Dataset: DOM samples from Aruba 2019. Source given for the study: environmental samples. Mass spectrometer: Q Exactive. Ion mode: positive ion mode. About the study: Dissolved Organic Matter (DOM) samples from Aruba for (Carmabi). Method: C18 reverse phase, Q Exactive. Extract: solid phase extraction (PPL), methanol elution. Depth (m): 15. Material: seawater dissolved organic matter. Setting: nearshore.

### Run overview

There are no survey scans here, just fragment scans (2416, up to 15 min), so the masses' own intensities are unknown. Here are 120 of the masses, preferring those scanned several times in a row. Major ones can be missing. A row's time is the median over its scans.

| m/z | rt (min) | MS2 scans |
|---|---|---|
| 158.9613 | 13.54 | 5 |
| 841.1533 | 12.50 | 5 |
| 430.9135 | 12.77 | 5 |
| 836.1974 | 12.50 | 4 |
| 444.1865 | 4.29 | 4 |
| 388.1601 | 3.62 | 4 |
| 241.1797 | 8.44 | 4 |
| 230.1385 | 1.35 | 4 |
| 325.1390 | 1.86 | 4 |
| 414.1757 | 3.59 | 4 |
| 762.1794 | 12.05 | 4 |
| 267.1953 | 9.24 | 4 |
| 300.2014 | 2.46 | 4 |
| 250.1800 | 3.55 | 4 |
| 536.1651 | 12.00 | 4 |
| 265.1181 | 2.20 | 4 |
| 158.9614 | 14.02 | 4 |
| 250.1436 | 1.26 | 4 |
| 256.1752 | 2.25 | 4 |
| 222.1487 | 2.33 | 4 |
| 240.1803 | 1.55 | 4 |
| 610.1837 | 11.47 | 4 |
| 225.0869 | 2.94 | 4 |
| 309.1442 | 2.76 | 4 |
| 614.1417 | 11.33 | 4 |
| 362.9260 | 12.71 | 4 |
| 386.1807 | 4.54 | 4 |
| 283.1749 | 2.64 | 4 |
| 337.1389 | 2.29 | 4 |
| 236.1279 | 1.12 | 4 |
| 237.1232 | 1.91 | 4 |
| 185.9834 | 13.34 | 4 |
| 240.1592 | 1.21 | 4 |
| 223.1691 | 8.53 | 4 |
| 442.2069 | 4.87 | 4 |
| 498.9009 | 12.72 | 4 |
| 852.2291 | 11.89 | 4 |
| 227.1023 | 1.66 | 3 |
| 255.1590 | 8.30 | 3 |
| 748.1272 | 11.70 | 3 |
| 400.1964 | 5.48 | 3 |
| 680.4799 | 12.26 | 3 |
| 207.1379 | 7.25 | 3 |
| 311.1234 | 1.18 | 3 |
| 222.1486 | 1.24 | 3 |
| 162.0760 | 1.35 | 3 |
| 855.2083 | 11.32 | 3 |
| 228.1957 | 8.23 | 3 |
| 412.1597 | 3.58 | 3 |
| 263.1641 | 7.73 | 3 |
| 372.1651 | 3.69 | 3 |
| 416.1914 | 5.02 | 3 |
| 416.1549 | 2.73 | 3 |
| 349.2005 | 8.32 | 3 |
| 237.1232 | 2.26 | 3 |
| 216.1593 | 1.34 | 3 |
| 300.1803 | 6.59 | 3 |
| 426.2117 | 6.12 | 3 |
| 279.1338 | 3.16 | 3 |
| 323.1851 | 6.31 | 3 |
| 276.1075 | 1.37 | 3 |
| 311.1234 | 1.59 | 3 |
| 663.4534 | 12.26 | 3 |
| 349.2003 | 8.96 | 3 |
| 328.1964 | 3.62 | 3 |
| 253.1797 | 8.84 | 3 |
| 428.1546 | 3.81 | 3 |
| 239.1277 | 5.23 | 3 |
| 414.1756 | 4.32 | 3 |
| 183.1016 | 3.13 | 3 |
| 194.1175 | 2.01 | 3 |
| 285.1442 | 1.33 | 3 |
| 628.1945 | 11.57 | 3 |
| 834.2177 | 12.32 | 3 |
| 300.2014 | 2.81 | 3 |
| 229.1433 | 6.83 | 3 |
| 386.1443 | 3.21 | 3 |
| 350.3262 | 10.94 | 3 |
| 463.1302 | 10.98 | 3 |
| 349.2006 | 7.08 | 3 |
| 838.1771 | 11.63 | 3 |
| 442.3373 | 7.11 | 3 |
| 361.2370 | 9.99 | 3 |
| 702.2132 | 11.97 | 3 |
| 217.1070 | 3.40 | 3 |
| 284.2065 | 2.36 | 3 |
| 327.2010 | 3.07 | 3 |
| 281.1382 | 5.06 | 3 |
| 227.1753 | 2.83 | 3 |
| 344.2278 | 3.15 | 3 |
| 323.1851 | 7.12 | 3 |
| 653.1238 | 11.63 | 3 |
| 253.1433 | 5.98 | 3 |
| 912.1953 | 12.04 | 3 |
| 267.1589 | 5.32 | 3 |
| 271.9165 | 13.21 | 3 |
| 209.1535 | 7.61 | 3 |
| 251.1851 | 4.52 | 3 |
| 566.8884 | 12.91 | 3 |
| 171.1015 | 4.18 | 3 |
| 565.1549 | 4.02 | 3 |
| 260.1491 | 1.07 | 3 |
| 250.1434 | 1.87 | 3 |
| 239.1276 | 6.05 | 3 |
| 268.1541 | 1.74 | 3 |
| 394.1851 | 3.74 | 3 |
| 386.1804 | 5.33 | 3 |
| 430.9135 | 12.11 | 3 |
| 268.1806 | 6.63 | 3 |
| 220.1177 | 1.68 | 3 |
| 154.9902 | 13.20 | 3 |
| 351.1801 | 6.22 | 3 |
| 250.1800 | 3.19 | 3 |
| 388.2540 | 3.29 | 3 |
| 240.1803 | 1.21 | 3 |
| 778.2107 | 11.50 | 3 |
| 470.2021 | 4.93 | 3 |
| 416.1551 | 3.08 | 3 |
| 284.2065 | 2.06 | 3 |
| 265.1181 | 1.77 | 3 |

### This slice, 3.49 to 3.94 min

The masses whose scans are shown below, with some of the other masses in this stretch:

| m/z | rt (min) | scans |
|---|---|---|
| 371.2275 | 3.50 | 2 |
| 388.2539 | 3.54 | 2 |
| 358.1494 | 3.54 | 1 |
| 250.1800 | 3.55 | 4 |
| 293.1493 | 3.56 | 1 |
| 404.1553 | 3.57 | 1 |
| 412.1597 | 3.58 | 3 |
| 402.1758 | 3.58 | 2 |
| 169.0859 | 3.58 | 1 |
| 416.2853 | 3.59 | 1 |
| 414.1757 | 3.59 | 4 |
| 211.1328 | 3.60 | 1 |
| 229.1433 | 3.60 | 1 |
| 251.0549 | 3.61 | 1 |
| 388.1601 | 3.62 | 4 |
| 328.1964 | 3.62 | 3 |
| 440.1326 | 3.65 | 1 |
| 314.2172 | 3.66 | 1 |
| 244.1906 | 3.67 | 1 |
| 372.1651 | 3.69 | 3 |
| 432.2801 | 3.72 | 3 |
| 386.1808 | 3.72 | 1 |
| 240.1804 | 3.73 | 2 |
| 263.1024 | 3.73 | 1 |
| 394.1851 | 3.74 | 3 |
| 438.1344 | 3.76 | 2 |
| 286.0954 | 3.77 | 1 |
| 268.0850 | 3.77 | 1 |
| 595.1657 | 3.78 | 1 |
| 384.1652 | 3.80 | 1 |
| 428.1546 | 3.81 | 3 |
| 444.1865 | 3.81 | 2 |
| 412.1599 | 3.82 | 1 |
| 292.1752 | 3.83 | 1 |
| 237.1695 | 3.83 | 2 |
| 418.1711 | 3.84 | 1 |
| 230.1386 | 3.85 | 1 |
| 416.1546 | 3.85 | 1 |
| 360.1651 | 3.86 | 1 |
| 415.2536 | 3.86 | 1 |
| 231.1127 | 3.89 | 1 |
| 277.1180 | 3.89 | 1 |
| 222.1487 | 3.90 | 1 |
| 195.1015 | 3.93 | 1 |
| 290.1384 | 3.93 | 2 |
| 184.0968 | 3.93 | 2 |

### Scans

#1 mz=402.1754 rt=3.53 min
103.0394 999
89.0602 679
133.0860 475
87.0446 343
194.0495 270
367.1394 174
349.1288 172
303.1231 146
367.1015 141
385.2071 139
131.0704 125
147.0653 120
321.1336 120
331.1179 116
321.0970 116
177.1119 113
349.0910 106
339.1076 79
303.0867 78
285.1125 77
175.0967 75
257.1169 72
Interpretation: Ion formula probably C18H28NO9+. (p = 0.60).
Peaks:
87.0446: C4H7O2+
89.0602: C4H9O2+
103.0394: C4H7O3+
131.0704: C6H11O3+
133.0860: C6H13O3+
147.0653: C6H11O4+
175.0967: C8H15O4+
177.1119: C8H17O4+
257.1169: C16H17O3+
285.1125: C17H17O4+
303.0867: C16H15O6+
303.1231: C17H19O5+
321.0970: C16H17O7+
321.1336: C17H21O6+
331.1179: C18H19O6+
339.1076: C16H19O8+
349.1288: C18H21O7+
367.1394: C18H23O8+

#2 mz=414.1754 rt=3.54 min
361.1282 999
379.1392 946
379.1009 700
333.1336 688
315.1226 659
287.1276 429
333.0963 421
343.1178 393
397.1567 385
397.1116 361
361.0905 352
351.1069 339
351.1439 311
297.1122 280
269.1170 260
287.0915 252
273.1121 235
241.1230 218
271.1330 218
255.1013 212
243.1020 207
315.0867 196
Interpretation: C19H28NO9+; most likely C19H24O9 as [M+NH4]+. No structure assigned. (p = 0.98).
Peaks:
241.1230: C16H17O2+
255.1013: C16H15O3+
269.1170: C17H17O3+
271.1330: C17H19O3+
273.1121: C16H17O4+
287.0915: C16H15O5+
287.1276: C17H19O4+
297.1122: C18H17O4+
315.0867: C17H15O6+
315.1226: C18H19O5+
333.1336: C18H21O6+
343.1178: C19H19O6+
351.1439: C18H23O7+
361.1282: C19H21O7+
379.1392: C19H23O8+

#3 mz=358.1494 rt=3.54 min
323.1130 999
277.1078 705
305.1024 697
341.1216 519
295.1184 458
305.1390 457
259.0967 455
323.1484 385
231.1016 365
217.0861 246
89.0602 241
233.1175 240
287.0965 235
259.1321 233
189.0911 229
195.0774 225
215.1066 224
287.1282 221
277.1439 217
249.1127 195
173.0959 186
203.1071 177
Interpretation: C16H24NO8+; most likely C16H20O8 as [M+NH4]+. No structure assigned. (p = 0.96).
Peaks:
89.0602: C4H9O2+
173.0959: C12H13O+
189.0911: C12H13O2+
203.1071: C13H15O2+
215.1066: C14H15O2+
217.0861: C13H13O3+
231.1016: C14H15O3+
233.1175: C14H17O3+
249.1127: C14H17O4+
259.0967: C15H15O4+
277.1078: C15H17O5+
295.1184: C15H19O6+
305.1024: C16H17O6+
323.1130: C16H19O7+

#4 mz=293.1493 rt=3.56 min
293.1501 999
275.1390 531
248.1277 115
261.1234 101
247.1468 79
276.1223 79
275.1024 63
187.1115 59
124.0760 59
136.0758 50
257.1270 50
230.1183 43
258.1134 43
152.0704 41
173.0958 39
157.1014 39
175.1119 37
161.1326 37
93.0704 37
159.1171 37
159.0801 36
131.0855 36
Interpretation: The ion is C15H21N2O4+. (p = 1.00).
Peaks:
93.0704: C7H9+
124.0760: C7H10NO+
131.0855: C10H11+
136.0758: C8H10NO+
152.0704: C8H10NO2+
157.1014: C12H13+
159.0801: C11H11O+
159.1171: C12H15+
161.1326: C12H17+
173.0958: C12H13O+
175.1119: C12H15O+
187.1115: C13H15O+
230.1183: C14H16NO2+
248.1277: C14H18NO3+
258.1134: C15H16NO3+
261.1234: C14H17N2O3+
275.1390: C15H19N2O3+
293.1501: C15H21N2O4+ precursor

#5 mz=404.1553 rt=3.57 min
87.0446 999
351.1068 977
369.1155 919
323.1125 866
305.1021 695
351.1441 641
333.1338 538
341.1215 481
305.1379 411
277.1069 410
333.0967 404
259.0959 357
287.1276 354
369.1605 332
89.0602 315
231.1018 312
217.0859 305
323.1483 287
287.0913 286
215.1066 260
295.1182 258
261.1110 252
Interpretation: C17H26NO10+; most likely C17H22O10 as [M+NH4]+. No structure assigned. (p = 0.97).
Peaks:
87.0446: C4H7O2+
89.0602: C4H9O2+
215.1066: C14H15O2+
217.0859: C13H13O3+
231.1018: C14H15O3+
277.1069: C15H17O5+
287.0913: C16H15O5+
295.1182: C15H19O6+
305.1021: C16H17O6+
323.1125: C16H19O7+
333.0967: C17H17O7+

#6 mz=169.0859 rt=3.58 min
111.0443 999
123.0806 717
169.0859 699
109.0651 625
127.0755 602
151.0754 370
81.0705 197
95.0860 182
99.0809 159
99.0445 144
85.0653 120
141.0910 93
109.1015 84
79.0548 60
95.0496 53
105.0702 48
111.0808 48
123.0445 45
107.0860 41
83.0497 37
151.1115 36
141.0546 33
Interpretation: C9H13O3+; most likely C9H12O3 as [M+H]+. No structure assigned. (p = 0.82).
Peaks:
79.0548: C6H7+
81.0705: C6H9+
85.0653: C5H9O+
95.0496: C6H7O+
95.0860: C7H11+
99.0445: C5H7O2+
99.0809: C6H11O+
105.0702: C8H9+
107.0860: C8H11+
109.0651: C7H9O+
111.0443: C6H7O2+
111.0808: C7H11O+
123.0445: C7H7O2+
123.0806: C8H11O+
127.0755: C7H11O2+
141.0910: C8H13O2+
151.0754: C9H11O2+
169.0859: C9H13O3+ precursor
Structure candidates for C9H12O3 [M+H]+, most likely first:
3-methyl-2-(3-oxobutyl)-2H-furan-5-one, CC(=O)CCC1OC(=O)C=C1C: 22%
3,5-dimethyl-5-(2-oxopropyl)furan-2-one, CC(=O)CC1(C)C=C(C)C(=O)O1: 4%
8-oxaspiro[4.5]decane-7,9-dione, O=C1CC2(CCCC2)CC(=O)O1: 3%
something else: 71%

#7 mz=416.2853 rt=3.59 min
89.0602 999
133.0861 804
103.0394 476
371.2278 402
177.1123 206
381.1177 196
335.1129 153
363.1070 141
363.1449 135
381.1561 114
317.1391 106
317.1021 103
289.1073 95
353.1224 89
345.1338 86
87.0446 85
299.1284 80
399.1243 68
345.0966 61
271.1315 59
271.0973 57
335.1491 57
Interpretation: C18H42NO9+; most likely C18H38O9 as [M+NH4]+. No structure assigned. (p = 0.94). Likely class: Organooxygen compounds.
Peaks:
87.0446: C4H7O2+
89.0602: C4H9O2+
103.0394: C4H7O3+
133.0861: C6H13O3+
177.1123: C8H17O4+
371.2278: C16H35O9+

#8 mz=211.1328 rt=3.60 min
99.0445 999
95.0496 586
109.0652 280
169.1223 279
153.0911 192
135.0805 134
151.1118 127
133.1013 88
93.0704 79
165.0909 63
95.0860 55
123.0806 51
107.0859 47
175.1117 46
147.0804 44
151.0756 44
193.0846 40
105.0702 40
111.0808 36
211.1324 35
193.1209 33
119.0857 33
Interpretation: The ion is C12H19O3+. (p = 1.00).
Peaks:
93.0704: C7H9+
95.0496: C6H7O+
95.0860: C7H11+
99.0445: C5H7O2+
107.0859: C8H11+
109.0652: C7H9O+
123.0806: C8H11O+
133.1013: C10H13+
135.0805: C9H11O+
147.0804: C10H11O+
151.0756: C9H11O2+
151.1118: C10H15O+
153.0911: C9H13O2+
165.0909: C10H13O2+
169.1223: C10H17O2+
175.1117: C12H15O+
211.1324: C12H19O3+ precursor

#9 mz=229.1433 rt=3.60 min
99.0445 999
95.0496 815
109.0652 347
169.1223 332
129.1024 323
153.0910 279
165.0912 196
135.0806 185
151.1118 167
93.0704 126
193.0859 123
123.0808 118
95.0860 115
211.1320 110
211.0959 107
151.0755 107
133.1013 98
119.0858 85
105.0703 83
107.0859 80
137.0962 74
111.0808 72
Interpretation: Formula C12H20O4 ([M+H]+), rings plus double bonds: 3. No structure assigned.
Peaks:
93.0704: C7H9+
95.0496: C6H7O+
95.0860: C7H11+
99.0445: C5H7O2+
105.0703: C8H9+
107.0859: C8H11+
109.0652: C7H9O+
111.0808: C7H11O+
119.0858: C9H11+
123.0808: C8H11O+
133.1013: C10H13+
135.0806: C9H11O+
137.0962: C9H13O+
151.0755: C9H11O2+
151.1118: C10H15O+
153.0910: C9H13O2+
165.0912: C10H13O2+
169.1223: C10H17O2+

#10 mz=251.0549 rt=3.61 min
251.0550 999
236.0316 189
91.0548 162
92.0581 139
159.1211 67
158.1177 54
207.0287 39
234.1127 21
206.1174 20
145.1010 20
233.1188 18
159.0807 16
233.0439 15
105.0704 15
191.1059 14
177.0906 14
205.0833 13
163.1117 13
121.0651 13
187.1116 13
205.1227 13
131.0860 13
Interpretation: C12H11O6+; most likely C12H10O6 as [M+H]+. No structure assigned. (p = 0.80).
Peaks:
91.0548: C7H7+
105.0704: C8H9+
121.0651: C8H9O+
207.0287: C10H7O5+
233.0439: C12H9O5+
236.0316: C11H8O6+•
251.0550: C12H11O6+ precursor
Structure candidates for C12H10O6 [M+H]+, most likely first:
Spinochrome M, COC1=CC(=O)c2c(O)cc(OC)c(O)c2C1=O: 19%
something else: 81%

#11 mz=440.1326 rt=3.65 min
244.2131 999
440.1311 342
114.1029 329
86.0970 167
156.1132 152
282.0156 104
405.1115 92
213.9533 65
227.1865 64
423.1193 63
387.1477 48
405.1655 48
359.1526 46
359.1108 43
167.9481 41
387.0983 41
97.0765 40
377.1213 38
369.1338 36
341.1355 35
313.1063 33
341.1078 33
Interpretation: By mass alone: 156.1132 C7H14N3O+, 114.1029 C5H12N3+, 86.0970 C5H12N+. Commonly read as 86.0970 (leucine or isoleucine immonium), though other structures fit.

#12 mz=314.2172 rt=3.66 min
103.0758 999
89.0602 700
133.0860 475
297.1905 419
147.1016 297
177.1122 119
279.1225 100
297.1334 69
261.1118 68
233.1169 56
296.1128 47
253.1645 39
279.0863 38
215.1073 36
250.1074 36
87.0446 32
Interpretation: C13H32NO7+; most likely C13H28O7 as [M+NH4]+. No structure assigned. (p = 1.00).
Peaks:
89.0602: C4H9O2+
103.0758: C5H11O2+
133.0860: C6H13O3+
147.1016: C7H15O3+
297.1905: C13H29O7+
Structure candidates for C13H28O7 [M+NH4]+, most likely first:
hexaethylene glycol monomethyl ether, COCCOCCOCCOCCOCCOCCO: 46%
something else: 54%

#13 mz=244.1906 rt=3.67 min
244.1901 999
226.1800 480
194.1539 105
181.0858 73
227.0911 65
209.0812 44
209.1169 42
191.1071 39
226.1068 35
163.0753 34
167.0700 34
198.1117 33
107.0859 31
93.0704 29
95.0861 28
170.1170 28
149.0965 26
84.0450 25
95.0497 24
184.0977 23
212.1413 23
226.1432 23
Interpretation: The ion is C13H26NO3+. (p = 0.98).
Peaks:
84.0450: C4H6NO+
93.0704: C7H9+
95.0497: C6H7O+
95.0861: C7H11+
107.0859: C8H11+
149.0965: C10H13O+
170.1170: C9H16NO2+
194.1539: C12H20NO+
226.1800: C13H24NO2+
244.1901: C13H26NO3+ precursor

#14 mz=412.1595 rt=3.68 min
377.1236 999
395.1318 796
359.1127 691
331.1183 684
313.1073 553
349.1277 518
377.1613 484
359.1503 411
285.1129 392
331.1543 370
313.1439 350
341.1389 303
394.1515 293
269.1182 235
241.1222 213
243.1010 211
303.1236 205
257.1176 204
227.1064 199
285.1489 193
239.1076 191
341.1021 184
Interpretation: The ion is C19H26NO9+. (p = 0.99).
Peaks:
227.1064: C15H15O2+
239.1076: C16H15O2+
241.1222: C16H17O2+
243.1010: C15H15O3+
257.1176: C16H17O3+
269.1182: C17H17O3+
285.1129: C17H17O4+
285.1489: C18H21O3+
303.1236: C17H19O5+
313.1073: C18H17O5+
331.1183: C18H19O6+
341.1021: C19H17O6+
349.1277: C18H21O7+
359.1127: C19H19O7+
377.1236: C19H21O8+
394.1515: C19H24NO8+

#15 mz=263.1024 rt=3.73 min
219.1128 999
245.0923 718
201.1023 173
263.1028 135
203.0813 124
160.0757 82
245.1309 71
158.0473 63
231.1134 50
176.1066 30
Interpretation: C13H15N2O4+; most likely C13H14N2O4 as [M+H]+. No structure assigned. (p = 0.90).
Peaks:
160.0757: C10H10NO+
201.1023: C12H13N2O+
203.0813: C11H11N2O2+
219.1128: C12H15N2O2+
245.0923: C13H13N2O3+
263.1028: C13H15N2O4+ precursor
Structure candidates for C13H14N2O4 [M+H]+, most likely first:
O=C(O)CC(=O)NCCc1c[nH]c2ccc(O)cc12 (in silico): 13%
2-(1H-indol-3-ylmethylamino)butanedioic acid, O=C(O)CC(NCc1c[nH]c2ccccc12)C(=O)O: 3%
something else: 84%

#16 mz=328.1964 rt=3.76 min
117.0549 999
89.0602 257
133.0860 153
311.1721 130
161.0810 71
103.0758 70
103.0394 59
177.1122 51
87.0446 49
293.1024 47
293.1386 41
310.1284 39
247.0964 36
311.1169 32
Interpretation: Tentatively COC(=O)COCCOCCOCCOCCOCCO or a related isomer (C13H26O8, [M+NH4]+). (p = 0.52).
Peaks:
87.0446: C4H7O2+
89.0602: C4H9O2+
103.0394: C4H7O3+
103.0758: C5H11O2+
117.0549: C5H9O3+
133.0860: C6H13O3+
161.0810: C7H13O4+
177.1122: C8H17O4+
Structure candidates for C13H26O8 [M+NH4]+, most likely first:
COC(=O)COCCOCCOCCOCCOCCO: 24%
something else: 76%

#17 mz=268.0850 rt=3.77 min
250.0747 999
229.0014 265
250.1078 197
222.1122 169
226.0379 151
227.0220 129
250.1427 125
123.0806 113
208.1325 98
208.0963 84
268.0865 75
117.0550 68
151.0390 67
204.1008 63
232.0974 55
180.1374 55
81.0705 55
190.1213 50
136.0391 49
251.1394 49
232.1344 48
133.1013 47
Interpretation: Reads as metal adduct ion. (p = 0.62)

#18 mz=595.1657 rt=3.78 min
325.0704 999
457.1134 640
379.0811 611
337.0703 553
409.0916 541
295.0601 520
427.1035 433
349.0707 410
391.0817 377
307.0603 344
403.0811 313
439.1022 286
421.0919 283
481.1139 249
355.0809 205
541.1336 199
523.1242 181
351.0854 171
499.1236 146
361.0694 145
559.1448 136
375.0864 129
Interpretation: [M+H]+, C27H30O15, O=c1cc(-c2ccc(O)cc2)oc2c(C3OC(CO)C(O)C(O)C3O)c(O)c(C3OC(CO)C(O)C(O)C3O)c(O)c12, Vicenin 2 [level 2] Could also be 5,7-dihydroxy-3-(4-hydroxyphenyl)-6,8-bis[3,4,5-trihydroxy-6-(hydroxymethyl)oxan-2-yl]chromen-4-one (O=c1c(-c2ccc(O)cc2)coc2c(C3OC(CO)C(O)C(O)C3O)c(O)c(C3OC(CO)C(O)C(O)C3O)c(O)c12).
Peaks:
295.0601: C17H11O5+
307.0603: C18H11O5+
325.0704: C18H13O6+
337.0703: C19H13O6+
355.0809: C19H15O7+
427.1035: C22H19O9+
457.1134: C23H21O10+
481.1139: C25H21O10+
499.1236: C25H23O11+
523.1242: C27H23O11+
541.1336: C27H25O12+
559.1448: C27H27O13+

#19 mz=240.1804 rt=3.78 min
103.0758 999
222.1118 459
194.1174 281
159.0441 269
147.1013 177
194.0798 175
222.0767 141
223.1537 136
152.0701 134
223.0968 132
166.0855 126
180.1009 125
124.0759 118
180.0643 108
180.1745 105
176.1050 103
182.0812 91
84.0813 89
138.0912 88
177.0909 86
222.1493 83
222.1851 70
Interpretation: The ion is C10H26NO5+. Another ion of the same compound would help confirm this.

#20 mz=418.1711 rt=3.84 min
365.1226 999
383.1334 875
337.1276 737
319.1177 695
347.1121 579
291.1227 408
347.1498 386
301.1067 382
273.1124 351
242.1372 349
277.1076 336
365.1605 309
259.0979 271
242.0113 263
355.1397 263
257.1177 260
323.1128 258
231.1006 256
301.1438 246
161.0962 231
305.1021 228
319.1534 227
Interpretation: C18H28NO10+; most likely C18H24O10 as [M+NH4]+. No structure assigned. (p = 0.91).
Peaks:
161.0962: C11H13O+
257.1177: C16H17O3+
259.0979: C15H15O4+
273.1124: C16H17O4+
277.1076: C15H17O5+
291.1227: C16H19O5+
301.1067: C17H17O5+
305.1021: C16H17O6+
319.1177: C17H19O6+
323.1128: C16H19O7+
355.1397: C17H23O8+
383.1334: C18H23O9+

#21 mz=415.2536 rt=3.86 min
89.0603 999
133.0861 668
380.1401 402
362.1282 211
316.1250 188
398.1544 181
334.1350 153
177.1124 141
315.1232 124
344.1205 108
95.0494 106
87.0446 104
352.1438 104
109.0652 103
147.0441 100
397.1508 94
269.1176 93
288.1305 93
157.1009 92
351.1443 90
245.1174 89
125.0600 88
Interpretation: Likely Nonaethylene glycol, OCCOCCOCCOCCOCCOCCOCCOCCOCCO or a close isomer (C18H38O10, [M+H]+). (p = 0.77).
Peaks:
87.0446: C4H7O2+
89.0603: C4H9O2+
95.0494: C6H7O+
109.0652: C7H9O+
125.0600: C7H9O2+
133.0861: C6H13O3+
147.0441: C9H7O2+
157.1009: C12H13+
177.1124: C8H17O4+
Structure candidates for C18H38O10 [M+H]+, most likely first:
Nonaethylene glycol, OCCOCCOCCOCCOCCOCCOCCOCCOCCO: 35%
something else: 65%

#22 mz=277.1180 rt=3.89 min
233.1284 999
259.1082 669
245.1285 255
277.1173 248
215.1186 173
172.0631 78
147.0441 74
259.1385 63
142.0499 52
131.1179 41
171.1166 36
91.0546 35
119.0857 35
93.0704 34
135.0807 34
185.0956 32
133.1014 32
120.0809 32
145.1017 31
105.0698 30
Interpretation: C14H17N2O4+; most likely C14H16N2O4 as [M+H]+. No structure assigned. (p = 0.72).
Peaks:
142.0499: C6H8NO3+
147.0441: C9H7O2+
215.1186: C13H15N2O+
233.1284: C13H17N2O2+
259.1082: C14H15N2O3+
277.1173: C14H17N2O4+ precursor

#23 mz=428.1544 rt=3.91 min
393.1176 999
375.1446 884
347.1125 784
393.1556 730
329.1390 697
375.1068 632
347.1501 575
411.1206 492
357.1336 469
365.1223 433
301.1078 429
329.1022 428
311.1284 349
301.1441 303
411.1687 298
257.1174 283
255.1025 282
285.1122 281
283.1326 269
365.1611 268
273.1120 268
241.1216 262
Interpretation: C19H26NO10+; most likely C19H22O10 as [M+NH4]+. No structure assigned. (p = 0.91).
Peaks:
255.1025: C16H15O3+
257.1174: C16H17O3+
273.1120: C16H17O4+
283.1326: C18H19O3+
285.1122: C17H17O4+
301.1078: C17H17O5+
301.1441: C18H21O4+
329.1022: C18H17O6+
347.1125: C18H19O7+
393.1176: C19H21O9+

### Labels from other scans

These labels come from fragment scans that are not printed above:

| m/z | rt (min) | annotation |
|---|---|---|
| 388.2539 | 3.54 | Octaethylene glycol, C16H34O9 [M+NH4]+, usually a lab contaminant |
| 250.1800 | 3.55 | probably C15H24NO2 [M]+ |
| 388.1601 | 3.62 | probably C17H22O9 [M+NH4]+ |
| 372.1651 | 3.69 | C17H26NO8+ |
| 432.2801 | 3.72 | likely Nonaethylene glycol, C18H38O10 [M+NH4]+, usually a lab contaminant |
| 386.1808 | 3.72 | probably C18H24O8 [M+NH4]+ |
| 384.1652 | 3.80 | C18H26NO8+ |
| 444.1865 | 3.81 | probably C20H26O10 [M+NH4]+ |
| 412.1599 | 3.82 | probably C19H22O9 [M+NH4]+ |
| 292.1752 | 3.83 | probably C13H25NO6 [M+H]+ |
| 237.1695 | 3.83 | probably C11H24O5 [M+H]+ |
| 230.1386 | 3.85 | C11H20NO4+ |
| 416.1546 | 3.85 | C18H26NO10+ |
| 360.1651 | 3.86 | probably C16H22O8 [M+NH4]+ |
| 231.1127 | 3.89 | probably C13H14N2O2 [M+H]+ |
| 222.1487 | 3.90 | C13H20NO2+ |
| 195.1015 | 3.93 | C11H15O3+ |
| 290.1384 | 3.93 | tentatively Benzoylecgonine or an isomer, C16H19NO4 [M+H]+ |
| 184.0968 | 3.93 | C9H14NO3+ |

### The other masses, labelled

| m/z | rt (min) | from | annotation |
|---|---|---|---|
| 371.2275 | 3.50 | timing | probably [M+H]+ of the molecule that gives 388.2539 (Octaethylene glycol), usually a lab contaminant |
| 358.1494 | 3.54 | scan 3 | probably C16H20O8 [M+NH4]+ |
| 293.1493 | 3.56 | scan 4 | C15H21N2O4+ |
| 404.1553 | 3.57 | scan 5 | probably C17H22O10 [M+NH4]+ |
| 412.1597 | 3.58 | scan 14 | C19H26NO9+ |
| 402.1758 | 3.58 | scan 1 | tentatively C18H28NO9+ |
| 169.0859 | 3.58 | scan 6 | probably C9H12O3 [M+H]+ |
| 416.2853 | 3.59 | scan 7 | probably C18H38O9 [M+NH4]+ |
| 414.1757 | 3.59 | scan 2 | probably C19H24O9 [M+NH4]+ |
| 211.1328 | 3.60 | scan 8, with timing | probably [M+H-H2O]+ of the molecule that gives 229.1433 (C12H20O4) |
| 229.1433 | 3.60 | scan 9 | probably C12H20O4 [M+H]+ |
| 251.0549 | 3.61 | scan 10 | probably C12H10O6 [M+H]+ |
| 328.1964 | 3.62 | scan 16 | tentatively COC(=O)COCCOCCOCCOCCOCCO or an isomer, C13H26O8 [M+NH4]+, usually a lab contaminant |
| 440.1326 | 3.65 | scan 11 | not assigned |
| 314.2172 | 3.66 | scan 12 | probably C13H28O7 [M+NH4]+ |
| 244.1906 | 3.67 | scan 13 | C13H26NO3+ |
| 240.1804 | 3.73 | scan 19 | probably C10H26NO5+ |
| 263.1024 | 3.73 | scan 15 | probably C13H14N2O4 [M+H]+ |
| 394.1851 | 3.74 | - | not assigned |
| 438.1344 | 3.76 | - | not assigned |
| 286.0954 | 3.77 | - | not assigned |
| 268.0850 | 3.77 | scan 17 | probably a metal adduct ion |
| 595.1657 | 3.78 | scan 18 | putatively Vicenin 2 or an isomer, C27H30O15 [M+H]+ |
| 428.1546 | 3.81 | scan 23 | probably C19H22O10 [M+NH4]+ |
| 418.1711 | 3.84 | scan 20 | probably C18H24O10 [M+NH4]+ |
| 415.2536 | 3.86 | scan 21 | likely Nonaethylene glycol or an isomer, C18H38O10 [M+H]+, usually a lab contaminant |
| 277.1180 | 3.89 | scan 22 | probably C14H16N2O4 [M+H]+ |

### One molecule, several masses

- At 3.54 min, 2 masses probably come from one molecule, Octaethylene glycol (C16H34O9), usually a lab contaminant: 388.2539 [M+NH4]+ and 371.2275 [M+H]+.
- At 3.60 min, 2 masses probably come from one molecule, C12H20O4: 229.1433 [M+H]+ and 211.1328 [M+H-H2O]+.